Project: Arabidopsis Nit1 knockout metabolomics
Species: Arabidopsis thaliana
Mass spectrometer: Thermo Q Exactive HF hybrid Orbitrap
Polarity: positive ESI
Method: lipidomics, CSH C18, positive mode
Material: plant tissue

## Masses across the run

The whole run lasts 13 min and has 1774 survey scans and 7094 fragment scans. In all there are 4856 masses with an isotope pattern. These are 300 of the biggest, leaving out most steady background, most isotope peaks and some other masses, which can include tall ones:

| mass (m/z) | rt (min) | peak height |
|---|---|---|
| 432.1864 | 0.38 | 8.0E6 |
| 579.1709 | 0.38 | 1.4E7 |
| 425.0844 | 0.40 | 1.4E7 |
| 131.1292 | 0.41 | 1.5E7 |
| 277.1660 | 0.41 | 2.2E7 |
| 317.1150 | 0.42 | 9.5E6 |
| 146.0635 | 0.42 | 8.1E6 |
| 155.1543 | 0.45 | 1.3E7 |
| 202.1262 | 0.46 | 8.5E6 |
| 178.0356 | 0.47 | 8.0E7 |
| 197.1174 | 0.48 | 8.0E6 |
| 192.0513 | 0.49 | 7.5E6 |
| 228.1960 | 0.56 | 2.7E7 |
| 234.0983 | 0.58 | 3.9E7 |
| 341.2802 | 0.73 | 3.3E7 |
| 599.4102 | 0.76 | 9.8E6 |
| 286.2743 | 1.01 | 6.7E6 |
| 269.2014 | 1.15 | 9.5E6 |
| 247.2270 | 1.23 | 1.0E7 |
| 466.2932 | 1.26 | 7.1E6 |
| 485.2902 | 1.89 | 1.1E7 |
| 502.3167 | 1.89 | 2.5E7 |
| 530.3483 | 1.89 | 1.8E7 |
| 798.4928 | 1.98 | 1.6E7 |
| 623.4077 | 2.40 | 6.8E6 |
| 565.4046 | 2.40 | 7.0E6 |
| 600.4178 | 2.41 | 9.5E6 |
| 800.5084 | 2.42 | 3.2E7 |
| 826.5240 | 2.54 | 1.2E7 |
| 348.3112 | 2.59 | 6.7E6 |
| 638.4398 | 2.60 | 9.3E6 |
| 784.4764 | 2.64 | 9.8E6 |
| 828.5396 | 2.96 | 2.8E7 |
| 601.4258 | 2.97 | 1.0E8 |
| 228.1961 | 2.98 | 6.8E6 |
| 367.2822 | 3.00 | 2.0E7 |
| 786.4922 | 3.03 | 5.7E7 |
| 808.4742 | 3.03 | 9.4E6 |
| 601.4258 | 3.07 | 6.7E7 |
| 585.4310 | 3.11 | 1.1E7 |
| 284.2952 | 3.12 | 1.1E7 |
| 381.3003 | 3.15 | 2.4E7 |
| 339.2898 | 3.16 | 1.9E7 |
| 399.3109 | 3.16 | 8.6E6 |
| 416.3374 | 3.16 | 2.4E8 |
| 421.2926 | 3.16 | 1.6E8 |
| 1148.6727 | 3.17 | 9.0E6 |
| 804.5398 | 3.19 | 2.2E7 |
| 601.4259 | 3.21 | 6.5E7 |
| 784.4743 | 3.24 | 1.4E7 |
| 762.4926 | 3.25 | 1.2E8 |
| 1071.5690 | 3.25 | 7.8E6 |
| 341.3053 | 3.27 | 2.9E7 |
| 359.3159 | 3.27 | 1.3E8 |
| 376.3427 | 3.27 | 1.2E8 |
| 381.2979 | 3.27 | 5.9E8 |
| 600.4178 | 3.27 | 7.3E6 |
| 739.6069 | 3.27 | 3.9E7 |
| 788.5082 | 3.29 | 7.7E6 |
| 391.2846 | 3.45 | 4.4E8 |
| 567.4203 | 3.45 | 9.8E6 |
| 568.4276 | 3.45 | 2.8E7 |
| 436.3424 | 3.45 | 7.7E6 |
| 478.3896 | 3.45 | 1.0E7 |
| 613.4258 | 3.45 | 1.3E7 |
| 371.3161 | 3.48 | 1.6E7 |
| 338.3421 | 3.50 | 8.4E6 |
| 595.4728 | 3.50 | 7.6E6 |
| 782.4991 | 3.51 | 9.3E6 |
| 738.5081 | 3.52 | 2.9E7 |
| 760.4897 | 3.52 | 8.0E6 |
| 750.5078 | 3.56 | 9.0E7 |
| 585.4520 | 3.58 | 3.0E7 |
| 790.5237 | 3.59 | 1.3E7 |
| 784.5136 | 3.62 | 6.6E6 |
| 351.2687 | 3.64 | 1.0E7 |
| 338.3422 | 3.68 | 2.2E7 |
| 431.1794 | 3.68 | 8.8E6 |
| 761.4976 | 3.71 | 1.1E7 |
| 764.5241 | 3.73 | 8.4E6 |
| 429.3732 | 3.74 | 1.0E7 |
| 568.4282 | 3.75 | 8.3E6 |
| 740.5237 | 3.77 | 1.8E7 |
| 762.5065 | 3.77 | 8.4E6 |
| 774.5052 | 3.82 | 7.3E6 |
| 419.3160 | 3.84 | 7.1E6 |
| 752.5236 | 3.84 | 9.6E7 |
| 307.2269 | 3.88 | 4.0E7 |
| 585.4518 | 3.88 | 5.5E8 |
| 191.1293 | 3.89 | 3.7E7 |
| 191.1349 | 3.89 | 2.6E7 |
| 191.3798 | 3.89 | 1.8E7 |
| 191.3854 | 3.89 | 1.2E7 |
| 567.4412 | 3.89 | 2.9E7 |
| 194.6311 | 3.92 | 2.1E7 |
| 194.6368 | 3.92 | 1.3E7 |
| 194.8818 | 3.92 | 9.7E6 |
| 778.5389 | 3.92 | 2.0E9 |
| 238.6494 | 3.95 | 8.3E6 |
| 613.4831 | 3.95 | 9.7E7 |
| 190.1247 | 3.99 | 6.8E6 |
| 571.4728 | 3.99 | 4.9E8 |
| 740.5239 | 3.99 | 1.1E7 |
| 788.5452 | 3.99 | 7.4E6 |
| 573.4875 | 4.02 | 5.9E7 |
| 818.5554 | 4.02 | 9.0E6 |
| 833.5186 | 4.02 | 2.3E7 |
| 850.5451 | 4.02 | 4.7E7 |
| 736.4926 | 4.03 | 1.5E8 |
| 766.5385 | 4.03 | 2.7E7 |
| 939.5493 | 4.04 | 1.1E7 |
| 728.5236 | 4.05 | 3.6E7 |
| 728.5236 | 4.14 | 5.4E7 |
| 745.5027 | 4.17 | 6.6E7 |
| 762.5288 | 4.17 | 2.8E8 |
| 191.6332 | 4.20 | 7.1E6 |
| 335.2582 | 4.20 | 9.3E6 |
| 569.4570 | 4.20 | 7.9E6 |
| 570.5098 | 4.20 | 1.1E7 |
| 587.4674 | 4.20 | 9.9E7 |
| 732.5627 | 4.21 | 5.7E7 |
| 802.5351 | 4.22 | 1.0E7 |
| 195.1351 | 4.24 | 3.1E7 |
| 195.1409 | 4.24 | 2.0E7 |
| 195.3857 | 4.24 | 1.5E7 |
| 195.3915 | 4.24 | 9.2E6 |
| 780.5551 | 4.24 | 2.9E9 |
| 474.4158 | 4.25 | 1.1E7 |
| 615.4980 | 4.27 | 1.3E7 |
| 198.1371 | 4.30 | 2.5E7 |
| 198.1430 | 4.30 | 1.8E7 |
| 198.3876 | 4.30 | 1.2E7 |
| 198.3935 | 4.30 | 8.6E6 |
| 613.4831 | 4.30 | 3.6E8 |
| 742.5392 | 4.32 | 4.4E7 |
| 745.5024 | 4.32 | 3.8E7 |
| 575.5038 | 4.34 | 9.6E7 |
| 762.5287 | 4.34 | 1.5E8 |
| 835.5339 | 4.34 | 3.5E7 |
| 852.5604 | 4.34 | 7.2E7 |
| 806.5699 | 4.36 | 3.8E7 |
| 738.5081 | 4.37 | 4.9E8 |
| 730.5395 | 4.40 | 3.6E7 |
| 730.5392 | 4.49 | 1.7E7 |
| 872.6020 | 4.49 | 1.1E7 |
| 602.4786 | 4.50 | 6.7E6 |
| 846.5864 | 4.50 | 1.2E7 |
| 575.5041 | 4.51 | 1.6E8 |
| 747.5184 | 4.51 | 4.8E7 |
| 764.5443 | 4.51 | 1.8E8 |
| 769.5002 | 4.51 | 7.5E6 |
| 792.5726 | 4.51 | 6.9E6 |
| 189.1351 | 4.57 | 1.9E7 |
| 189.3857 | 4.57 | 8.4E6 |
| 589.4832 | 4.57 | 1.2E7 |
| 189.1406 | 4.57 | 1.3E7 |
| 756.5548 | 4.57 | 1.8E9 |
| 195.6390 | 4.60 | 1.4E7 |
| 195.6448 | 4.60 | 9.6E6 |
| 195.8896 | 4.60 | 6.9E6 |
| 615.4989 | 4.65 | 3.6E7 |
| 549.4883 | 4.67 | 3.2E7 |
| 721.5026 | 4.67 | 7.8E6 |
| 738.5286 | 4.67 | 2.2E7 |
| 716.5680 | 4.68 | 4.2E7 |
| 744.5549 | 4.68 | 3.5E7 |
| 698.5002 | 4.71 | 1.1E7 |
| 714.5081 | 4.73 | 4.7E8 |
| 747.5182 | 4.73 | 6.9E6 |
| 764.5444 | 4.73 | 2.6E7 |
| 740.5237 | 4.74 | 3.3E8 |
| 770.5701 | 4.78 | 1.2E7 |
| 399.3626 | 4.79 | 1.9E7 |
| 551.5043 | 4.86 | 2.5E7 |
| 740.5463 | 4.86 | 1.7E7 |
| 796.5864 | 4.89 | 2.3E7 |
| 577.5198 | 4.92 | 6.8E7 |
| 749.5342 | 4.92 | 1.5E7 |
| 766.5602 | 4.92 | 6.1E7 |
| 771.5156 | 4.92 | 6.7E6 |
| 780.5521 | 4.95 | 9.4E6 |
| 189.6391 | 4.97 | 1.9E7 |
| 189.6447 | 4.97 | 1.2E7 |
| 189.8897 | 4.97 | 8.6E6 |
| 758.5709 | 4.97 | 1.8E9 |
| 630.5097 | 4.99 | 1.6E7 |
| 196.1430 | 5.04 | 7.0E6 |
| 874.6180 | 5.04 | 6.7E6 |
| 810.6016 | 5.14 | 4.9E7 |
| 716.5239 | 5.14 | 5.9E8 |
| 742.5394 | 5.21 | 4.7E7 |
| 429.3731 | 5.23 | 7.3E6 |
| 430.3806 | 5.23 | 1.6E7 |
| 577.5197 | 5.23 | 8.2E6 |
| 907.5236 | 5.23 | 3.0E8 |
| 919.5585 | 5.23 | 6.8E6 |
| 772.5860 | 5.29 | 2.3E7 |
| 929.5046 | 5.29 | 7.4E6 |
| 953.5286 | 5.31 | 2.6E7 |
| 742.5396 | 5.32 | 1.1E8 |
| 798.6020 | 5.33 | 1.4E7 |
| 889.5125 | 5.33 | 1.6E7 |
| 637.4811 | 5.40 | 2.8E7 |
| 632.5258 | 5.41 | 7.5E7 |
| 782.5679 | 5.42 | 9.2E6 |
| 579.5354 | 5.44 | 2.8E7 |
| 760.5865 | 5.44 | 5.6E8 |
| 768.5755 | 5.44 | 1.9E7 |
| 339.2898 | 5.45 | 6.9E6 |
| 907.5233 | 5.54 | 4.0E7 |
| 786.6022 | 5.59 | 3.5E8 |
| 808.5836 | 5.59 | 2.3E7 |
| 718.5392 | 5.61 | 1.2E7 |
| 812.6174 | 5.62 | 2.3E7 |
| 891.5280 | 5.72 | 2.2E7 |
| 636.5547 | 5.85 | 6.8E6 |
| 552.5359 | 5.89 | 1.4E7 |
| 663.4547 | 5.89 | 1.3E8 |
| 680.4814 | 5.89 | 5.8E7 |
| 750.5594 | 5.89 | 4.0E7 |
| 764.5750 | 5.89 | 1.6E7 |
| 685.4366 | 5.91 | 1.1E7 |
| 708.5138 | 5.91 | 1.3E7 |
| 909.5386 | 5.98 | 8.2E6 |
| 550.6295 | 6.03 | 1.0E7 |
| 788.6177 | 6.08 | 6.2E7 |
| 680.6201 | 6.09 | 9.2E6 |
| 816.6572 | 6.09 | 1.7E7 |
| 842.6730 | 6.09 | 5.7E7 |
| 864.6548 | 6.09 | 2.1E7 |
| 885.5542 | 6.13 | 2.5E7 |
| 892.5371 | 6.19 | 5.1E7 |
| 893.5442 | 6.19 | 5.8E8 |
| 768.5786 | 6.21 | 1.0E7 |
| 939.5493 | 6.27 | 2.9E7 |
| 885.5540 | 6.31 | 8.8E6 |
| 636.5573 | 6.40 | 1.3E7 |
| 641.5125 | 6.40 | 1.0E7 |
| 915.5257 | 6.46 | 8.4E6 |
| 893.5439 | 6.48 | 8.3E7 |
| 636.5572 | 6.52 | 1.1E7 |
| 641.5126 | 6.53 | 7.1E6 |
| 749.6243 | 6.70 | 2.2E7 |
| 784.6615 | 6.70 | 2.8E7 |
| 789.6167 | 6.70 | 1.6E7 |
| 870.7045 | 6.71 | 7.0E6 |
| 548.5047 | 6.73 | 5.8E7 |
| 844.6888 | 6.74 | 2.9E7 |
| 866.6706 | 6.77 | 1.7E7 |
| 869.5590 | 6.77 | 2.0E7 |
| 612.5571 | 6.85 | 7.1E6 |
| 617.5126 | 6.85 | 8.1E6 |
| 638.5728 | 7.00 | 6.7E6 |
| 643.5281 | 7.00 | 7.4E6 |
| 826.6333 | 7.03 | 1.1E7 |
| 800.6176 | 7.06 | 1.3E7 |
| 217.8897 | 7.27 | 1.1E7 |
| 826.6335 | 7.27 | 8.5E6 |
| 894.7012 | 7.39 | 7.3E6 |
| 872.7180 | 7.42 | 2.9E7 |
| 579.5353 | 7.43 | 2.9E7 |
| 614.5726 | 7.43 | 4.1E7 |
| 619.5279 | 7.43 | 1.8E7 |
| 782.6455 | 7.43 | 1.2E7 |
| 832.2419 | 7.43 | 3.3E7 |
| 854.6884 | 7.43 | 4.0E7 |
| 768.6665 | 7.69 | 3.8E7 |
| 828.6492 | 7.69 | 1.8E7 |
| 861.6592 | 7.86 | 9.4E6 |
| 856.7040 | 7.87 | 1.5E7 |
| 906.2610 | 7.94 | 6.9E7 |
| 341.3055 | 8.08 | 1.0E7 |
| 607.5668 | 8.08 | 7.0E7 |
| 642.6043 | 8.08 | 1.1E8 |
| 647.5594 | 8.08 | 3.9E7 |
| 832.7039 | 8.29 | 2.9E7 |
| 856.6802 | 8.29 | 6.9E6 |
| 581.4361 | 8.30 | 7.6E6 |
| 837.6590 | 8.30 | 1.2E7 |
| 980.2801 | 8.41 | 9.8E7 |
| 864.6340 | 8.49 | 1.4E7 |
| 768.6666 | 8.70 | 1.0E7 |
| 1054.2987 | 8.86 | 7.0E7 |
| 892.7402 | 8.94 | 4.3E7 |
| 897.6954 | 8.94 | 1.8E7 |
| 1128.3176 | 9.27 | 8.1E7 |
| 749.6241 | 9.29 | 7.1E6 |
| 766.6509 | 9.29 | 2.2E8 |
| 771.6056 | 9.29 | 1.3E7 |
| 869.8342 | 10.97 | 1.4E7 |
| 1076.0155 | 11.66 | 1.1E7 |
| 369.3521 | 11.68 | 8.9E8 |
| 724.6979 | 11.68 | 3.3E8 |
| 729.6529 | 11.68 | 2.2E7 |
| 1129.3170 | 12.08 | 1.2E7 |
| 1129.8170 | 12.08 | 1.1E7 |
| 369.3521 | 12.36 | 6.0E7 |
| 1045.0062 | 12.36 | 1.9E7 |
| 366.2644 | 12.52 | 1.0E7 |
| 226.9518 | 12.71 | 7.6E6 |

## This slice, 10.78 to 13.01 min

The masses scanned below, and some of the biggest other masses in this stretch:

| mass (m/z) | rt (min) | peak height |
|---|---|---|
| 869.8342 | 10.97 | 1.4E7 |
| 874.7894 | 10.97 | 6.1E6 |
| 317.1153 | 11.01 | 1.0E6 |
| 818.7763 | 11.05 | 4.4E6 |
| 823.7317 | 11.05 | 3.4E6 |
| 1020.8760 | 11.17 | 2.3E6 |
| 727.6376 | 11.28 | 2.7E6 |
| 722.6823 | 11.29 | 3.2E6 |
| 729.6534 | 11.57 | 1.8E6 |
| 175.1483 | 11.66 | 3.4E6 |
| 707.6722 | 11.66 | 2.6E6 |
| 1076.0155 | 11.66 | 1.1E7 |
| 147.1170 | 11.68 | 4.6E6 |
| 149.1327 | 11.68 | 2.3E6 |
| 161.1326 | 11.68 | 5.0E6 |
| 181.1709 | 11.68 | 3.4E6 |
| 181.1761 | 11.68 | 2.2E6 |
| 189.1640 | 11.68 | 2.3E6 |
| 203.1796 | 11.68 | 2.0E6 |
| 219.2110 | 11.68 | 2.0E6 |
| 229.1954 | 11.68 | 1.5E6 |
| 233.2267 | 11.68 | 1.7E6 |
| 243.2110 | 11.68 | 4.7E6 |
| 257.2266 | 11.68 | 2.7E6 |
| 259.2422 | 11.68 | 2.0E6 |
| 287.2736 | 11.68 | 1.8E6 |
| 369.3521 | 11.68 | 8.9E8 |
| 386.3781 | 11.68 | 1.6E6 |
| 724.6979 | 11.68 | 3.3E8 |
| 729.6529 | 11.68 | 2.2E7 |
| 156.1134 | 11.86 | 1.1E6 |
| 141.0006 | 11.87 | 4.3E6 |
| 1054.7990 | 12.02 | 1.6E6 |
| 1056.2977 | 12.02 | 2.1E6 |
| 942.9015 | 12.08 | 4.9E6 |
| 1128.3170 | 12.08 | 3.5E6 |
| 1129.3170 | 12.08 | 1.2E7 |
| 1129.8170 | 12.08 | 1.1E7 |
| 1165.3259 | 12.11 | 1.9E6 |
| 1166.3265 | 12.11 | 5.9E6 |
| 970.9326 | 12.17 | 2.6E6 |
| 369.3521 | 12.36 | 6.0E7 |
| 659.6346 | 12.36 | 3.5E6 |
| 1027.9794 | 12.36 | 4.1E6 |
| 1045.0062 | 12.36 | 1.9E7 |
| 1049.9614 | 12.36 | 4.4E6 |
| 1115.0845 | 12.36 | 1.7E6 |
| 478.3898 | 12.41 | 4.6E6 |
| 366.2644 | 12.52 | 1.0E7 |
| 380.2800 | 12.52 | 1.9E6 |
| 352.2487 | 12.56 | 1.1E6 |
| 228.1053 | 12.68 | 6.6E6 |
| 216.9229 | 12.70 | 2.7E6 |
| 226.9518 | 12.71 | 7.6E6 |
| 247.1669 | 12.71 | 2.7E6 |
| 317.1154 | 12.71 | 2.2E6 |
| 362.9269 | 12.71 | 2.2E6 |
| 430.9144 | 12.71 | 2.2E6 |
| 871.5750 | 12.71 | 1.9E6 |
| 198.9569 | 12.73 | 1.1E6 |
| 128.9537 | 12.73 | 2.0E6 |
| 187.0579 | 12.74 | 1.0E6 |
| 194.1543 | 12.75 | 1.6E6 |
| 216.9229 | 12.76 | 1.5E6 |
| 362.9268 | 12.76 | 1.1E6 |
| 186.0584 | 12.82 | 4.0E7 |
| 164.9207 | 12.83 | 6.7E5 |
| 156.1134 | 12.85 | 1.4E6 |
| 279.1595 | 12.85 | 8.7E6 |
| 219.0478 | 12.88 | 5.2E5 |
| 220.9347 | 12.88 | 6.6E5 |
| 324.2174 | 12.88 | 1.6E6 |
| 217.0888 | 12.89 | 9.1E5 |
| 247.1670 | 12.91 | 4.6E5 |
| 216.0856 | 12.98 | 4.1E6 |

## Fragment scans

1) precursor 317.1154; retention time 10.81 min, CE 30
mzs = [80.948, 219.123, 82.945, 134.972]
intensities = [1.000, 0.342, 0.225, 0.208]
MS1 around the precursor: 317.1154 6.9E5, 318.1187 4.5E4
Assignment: Composition C16H22KO4+; not identified further. This ion alone may not settle the call. Some main peaks are unassigned, so the spectrum may be mixed.

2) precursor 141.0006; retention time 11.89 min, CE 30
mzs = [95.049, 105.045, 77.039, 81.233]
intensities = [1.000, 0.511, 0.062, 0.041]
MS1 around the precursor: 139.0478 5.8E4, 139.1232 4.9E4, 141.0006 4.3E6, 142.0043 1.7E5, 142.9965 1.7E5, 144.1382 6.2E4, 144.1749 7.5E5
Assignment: Composition C6H5O2S+; not identified further. Some main peaks are unassigned, so the spectrum may be mixed.

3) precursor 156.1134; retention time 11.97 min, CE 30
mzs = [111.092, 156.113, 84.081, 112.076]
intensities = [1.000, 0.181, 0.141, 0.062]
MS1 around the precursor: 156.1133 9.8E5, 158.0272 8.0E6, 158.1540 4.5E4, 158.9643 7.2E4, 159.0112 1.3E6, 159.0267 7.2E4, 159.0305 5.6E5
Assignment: Likely formula C7H13N3O ([M+H]+, ion C7H14N3O+). Estimated probability 0.71.
Peak assignments:
- 84.081 C5H10N+
- 111.092 C6H11N2+
- 112.076 C6H10NO+
- 156.113 C7H14N3O+ precursor

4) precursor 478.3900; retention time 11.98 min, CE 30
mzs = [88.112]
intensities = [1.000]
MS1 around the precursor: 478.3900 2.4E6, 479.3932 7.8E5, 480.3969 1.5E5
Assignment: Best ion formula, uncertain: C29H52NO4+. Estimated probability 0.80. Likely class: Steroids and steroid derivatives.
Peak assignments:
- 88.112 C5H14N+

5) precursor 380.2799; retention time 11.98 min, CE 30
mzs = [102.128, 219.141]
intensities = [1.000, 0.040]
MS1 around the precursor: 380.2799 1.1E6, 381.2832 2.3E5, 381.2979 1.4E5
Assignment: Best ion formula, uncertain: C22H38NO4+. Estimated probability 0.77.
Peak assignments:
- 102.128 C6H16N+

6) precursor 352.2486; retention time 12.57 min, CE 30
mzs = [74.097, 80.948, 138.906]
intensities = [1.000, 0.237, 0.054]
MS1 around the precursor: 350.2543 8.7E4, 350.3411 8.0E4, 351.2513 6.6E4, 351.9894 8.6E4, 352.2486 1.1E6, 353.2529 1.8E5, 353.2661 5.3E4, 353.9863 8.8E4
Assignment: Best ion formula, uncertain: C20H34NO4+. Estimated probability 0.63.
Peak assignments:
- 74.097 C4H12N+

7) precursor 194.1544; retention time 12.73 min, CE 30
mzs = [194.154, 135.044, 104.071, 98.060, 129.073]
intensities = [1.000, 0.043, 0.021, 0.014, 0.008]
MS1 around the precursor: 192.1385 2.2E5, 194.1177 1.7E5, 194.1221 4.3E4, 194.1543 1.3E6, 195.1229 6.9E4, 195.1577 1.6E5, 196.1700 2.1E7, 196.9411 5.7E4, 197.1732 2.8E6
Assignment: Best ion formula, uncertain: C12H20NO+. This scan alone may not settle the call.

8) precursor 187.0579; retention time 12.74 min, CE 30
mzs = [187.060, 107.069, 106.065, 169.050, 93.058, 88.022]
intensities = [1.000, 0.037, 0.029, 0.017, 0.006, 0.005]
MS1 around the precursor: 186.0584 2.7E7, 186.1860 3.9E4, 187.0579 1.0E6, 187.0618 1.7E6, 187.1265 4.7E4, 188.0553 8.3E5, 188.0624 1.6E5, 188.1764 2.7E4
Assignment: Unknown. The spectrum may be mixed.

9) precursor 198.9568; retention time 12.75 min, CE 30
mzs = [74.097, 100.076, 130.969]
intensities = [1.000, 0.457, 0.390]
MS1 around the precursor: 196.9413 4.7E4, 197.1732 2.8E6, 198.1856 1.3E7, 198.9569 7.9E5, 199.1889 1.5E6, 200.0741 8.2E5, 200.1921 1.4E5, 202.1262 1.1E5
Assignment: Reads as salt cluster ion (C2HO3F3Na3+). This scan alone may not settle the call. Estimated probability 0.93. The spectrum may be mixed.

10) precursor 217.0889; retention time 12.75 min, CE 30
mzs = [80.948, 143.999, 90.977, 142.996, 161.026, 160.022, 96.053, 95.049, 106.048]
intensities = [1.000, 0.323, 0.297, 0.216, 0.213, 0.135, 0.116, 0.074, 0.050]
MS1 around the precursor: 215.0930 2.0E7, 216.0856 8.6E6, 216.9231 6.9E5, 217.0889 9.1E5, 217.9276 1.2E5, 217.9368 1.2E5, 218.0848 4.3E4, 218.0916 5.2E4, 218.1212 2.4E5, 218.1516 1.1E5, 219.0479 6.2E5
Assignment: Precursor loses C4H8 to 161.026. Fragments with one fitting formula: 95.049 C6H7O+.

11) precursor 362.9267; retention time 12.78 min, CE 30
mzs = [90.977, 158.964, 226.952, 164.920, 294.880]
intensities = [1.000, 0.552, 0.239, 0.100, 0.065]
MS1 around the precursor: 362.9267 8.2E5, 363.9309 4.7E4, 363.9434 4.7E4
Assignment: Likely salt cluster ion. Estimated probability 0.94.

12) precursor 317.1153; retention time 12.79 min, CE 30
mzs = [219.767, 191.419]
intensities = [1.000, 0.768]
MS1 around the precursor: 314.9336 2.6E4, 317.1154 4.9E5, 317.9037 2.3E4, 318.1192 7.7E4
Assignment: Composition C16H22KO4+; not identified further. This ion alone may not settle the call. Some main peaks are unassigned, so the spectrum may be mixed.

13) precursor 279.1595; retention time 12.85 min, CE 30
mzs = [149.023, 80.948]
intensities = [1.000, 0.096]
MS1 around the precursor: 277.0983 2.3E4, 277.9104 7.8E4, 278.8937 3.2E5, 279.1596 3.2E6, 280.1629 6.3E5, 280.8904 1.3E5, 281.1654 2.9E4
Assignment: Likely formula C16H22O4 ([M+H]+, ion C16H23O4+). Estimated probability 1.00. Likely class: Benzene and substituted derivatives.
Peak assignments:
- 149.023 C8H5O3+

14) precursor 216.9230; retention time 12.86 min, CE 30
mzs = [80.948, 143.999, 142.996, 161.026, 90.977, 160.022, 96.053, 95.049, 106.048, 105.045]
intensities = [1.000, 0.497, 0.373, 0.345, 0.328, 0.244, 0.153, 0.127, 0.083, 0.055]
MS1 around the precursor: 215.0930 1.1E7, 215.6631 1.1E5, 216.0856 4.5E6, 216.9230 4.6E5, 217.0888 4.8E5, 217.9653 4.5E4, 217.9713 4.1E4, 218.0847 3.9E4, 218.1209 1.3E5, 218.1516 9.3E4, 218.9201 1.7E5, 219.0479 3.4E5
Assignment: Reads as salt cluster ion (C2O2ClF3Na3+). Estimated probability 0.97. The spectrum may be mixed.

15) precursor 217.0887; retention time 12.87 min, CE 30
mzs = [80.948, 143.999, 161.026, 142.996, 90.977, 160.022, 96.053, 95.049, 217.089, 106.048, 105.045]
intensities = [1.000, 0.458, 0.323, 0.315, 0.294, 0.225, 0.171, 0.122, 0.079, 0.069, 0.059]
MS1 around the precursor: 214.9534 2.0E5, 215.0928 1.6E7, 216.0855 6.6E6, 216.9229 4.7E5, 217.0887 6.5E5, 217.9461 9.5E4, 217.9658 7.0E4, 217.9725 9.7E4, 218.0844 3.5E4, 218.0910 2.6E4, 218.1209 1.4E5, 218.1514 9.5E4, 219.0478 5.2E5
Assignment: Precursor loses C4H8 to 161.026. Fragments with one fitting formula: 95.049 C6H7O+.

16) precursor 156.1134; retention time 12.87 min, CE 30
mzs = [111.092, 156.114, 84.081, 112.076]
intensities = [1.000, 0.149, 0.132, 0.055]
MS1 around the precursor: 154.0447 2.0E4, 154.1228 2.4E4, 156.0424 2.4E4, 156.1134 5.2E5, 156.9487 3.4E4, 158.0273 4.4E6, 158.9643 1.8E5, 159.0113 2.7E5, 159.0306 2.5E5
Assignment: Likely formula C7H13N3O ([M+H]+, ion C7H14N3O+). Estimated probability 0.71. Likely class: Carboxylic acids and derivatives.
Peak assignments:
- 84.081 C5H10N+
- 111.092 C6H11N2+
- 112.076 C6H10NO+
- 156.114 C7H14N3O+ precursor

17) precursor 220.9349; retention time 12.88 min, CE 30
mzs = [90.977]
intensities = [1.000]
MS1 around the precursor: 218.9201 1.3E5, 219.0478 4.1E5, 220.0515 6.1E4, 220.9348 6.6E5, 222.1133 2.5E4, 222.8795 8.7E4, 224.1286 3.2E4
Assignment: Likely inorganic or metal-containing ion. This scan alone may not settle the call. Estimated probability 0.78.

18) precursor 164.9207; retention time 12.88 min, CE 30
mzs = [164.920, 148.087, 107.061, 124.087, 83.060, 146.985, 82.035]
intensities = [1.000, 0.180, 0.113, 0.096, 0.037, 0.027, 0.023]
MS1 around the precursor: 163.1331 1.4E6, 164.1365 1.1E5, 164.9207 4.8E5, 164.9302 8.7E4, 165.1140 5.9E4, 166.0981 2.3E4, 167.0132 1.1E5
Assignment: Not annotated.

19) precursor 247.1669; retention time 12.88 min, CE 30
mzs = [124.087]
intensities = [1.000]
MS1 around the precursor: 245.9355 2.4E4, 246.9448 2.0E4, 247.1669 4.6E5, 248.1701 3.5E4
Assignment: Best ion formula, uncertain: C12H19N6+. Estimated probability 0.74.
Peak assignments:
- 124.087 C6H10N3+

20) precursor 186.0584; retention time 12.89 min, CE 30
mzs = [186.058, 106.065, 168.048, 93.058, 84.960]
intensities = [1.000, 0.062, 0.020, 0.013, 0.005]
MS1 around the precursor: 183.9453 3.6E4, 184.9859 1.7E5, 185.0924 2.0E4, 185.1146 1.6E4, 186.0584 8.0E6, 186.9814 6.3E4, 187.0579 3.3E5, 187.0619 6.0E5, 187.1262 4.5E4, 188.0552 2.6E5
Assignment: Best ion formula, uncertain: C8H12NO2S+. This spectrum alone may not be enough to confirm it. Estimated probability 0.82.
Peak assignments:
- 93.058 C6H7N+•
- 106.065 C7H8N+
- 168.048 C8H10NOS+
- 186.058 C8H12NO2S+ precursor

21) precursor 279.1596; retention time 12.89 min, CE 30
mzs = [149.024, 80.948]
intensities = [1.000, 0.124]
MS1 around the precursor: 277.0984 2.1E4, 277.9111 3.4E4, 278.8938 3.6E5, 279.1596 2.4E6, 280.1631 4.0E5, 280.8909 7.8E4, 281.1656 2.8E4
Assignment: [M+H]+ of C16H22O4; a weak lead is Dibutyl phthalate, CCCCOC(=O)c1ccccc1C(=O)OCCCC or something close to it. Estimated probability 0.58.
Peak assignments:
- 149.024 C8H5O3+

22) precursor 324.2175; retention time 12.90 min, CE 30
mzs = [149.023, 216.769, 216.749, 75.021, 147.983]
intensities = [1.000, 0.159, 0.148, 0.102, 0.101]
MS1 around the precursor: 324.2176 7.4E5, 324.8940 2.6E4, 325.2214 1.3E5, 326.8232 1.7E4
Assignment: Best ion formula, uncertain: C18H30NO4+. Estimated probability 0.90. Likely class: Benzene and substituted derivatives. This scan alone may not settle the call.
Peak assignments:
- 149.023 C8H5O3+

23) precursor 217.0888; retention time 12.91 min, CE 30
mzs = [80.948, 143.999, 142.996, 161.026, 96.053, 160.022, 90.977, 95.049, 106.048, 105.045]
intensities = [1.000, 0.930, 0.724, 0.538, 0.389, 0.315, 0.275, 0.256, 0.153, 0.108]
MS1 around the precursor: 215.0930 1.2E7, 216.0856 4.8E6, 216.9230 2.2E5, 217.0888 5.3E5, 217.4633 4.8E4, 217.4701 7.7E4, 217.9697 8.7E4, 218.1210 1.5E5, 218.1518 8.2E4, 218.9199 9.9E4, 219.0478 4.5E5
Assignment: Precursor loses C4H8 to 161.026. Fragments with one fitting formula: 95.049 C6H7O+.

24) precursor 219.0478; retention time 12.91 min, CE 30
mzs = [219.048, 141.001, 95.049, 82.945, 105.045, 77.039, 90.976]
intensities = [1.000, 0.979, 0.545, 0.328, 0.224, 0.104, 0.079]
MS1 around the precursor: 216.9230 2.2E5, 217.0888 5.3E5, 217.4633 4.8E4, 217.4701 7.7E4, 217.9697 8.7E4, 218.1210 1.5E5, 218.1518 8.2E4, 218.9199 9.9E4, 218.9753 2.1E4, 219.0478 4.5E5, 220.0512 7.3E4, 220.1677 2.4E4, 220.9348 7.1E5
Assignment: Likely Diphenylsulfone, O=S(=O)(c1ccccc1)c1ccccc1 (C12H10O2S, [M+H]+). Estimated probability 0.85. Likely class: Benzene and substituted derivatives. This scan alone may not settle the call.
Possible structures for C12H10O2S [M+H]+ (probability):
- 0.85 Diphenylsulfone, O=S(=O)(c1ccccc1)c1ccccc1
- 0.15 something else
Peak assignments:
- 77.039 C6H5+ phenyl
- 95.049 C6H7O+
- 141.001 C6H5O2S+ from *S(=O)(=O)c1ccccc1
- 219.048 C12H11O2S+ precursor

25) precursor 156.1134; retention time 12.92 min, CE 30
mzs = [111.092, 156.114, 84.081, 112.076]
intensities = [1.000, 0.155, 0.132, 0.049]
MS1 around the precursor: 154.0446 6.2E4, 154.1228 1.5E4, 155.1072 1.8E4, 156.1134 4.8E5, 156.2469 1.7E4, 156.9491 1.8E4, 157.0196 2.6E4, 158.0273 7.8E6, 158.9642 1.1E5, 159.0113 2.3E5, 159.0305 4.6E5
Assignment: Likely formula C7H13N3O ([M+H]+, ion C7H14N3O+). Estimated probability 0.71. Likely class: Carboxylic acids and derivatives.
Peak assignments:
- 84.081 C5H10N+
- 111.092 C6H11N2+
- 112.076 C6H10NO+
- 156.114 C7H14N3O+ precursor

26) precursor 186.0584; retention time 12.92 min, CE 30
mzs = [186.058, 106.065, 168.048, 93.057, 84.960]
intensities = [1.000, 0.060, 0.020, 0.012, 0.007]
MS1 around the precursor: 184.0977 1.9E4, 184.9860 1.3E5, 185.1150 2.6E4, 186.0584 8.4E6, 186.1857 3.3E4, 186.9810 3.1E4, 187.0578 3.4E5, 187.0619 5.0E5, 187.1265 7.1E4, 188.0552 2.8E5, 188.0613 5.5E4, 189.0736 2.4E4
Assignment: Best ion formula, uncertain: C8H12NO2S+. This spectrum alone may not be enough to confirm it. Estimated probability 0.82.
Peak assignments:
- 93.057 C6H7N+•
- 106.065 C7H8N+
- 168.048 C8H10NOS+
- 186.058 C8H12NO2S+ precursor

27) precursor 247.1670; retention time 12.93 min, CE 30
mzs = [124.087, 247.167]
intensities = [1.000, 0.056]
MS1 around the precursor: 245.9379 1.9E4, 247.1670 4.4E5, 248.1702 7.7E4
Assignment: Best ion formula, uncertain: C12H19N6+. Estimated probability 0.74.
Peak assignments:
- 124.087 C6H10N3+
- 247.167 C12H19N6+ precursor

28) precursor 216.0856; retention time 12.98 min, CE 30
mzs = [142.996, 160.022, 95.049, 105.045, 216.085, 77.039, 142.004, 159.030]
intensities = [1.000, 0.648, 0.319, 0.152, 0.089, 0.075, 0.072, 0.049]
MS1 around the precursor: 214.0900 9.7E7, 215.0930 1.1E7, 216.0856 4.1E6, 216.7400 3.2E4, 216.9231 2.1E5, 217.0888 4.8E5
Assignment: Precursor loses C4H8 to 160.022. Fragments with one fitting formula: 105.045 C6H5N2+, 95.049 C6H7O+, 77.039 C6H5+.

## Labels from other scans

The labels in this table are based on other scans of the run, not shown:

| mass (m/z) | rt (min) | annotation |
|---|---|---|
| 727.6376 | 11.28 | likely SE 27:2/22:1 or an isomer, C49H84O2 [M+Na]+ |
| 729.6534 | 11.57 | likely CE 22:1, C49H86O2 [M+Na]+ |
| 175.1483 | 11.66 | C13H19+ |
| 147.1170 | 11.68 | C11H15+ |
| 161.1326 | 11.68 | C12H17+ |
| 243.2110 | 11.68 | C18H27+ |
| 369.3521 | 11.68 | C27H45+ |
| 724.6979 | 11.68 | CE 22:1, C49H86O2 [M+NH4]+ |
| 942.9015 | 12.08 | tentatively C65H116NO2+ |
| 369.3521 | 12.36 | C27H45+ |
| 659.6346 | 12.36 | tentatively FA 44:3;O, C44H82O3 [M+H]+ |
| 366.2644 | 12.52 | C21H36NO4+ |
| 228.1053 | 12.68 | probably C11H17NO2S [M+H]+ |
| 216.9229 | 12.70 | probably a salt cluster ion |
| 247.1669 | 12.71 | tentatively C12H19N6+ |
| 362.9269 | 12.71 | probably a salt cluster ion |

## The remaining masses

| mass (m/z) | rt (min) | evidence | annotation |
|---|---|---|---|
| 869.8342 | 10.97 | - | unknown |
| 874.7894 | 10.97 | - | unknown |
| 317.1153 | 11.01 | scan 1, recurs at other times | probably C16H22KO4+ (the spectrum may be mixed) (perhaps background, or a peak's tail) |
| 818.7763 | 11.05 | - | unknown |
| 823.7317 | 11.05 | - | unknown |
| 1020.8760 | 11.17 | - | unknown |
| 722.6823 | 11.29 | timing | probably [M+NH4]+ of the molecule that gives 727.6376 (likely SE 27:2/22:1 or an isomer) |
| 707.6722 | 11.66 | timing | probably [M+H]+ of the molecule that gives 724.6979 (CE 22:1) |
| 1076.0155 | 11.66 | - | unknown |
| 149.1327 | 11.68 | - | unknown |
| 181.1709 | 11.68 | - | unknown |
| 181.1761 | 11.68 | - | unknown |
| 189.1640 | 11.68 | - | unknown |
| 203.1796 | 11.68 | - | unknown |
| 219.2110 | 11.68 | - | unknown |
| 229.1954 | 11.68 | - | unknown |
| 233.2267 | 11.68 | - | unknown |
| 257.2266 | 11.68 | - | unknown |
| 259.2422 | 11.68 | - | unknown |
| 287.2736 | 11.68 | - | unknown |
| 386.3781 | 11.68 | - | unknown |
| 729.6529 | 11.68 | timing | probably [M+Na]+ of the molecule that gives 724.6979 (CE 22:1) |
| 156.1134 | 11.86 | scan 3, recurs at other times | probably C7H13N3O [M+H]+ (perhaps background, or a peak's tail) |
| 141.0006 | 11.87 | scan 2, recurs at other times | probably C6H5O2S+ (the spectrum may be mixed) (perhaps background, or a peak's tail) |
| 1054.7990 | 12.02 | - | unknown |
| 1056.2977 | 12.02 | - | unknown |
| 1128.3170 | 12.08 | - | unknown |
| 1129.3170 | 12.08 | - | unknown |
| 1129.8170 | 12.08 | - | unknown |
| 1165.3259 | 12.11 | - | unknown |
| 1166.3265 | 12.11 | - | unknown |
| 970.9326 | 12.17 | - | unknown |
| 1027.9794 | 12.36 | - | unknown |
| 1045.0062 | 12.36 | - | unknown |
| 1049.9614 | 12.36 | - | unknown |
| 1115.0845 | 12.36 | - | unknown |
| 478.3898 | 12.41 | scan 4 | tentatively C29H52NO4+ |
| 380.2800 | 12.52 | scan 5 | tentatively C22H38NO4+ |
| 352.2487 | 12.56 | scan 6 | tentatively C20H34NO4+ |
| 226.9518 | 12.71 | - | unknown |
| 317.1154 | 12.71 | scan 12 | probably C16H22KO4+ (the spectrum may be mixed) |
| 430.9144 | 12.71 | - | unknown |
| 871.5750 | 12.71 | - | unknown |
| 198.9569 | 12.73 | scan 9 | probably a salt cluster ion |
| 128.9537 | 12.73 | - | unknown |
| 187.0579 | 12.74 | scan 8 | unknown |
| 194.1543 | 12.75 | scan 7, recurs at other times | tentatively C12H20NO+ (perhaps background, or a peak's tail) |
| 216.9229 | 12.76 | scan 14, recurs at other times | probably a salt cluster ion (perhaps background, or a peak's tail) |
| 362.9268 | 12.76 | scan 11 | probably a salt cluster ion |
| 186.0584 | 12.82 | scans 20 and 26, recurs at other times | tentatively C8H12NO2S+ (perhaps background, or a peak's tail) |
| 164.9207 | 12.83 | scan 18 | unknown |
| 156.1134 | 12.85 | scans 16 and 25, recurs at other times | probably C7H13N3O [M+H]+ (perhaps background, or a peak's tail) |
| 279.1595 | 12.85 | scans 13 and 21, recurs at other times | tentatively Dibutyl phthalate or an isomer, C16H22O4 [M+H]+, usually a lab contaminant (perhaps background, or a peak's tail) |
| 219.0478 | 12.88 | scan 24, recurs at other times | likely Diphenylsulfone, C12H10O2S [M+H]+, usually a lab contaminant (perhaps background, or a peak's tail) |
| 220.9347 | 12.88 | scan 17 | probably an inorganic or metal-containing ion |
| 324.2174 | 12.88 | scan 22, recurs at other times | tentatively C18H30NO4+ (perhaps background, or a peak's tail) |
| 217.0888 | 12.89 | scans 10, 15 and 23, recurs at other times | unknown (perhaps background, or a peak's tail) |
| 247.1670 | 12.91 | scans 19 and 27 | tentatively C12H19N6+ |
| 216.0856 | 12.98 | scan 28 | unknown |

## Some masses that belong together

- At 11.28 min, 2 masses probably come from one molecule, likely SE 27:2/22:1 or an isomer (C49H84O2): 727.6376 [M+Na]+ and 722.6823 [M+NH4]+.
- At 11.68 min, 3 masses probably come from one molecule, CE 22:1 (C49H86O2): 724.6979 [M+NH4]+, 707.6722 [M+H]+ and 729.6529 [M+Na]+.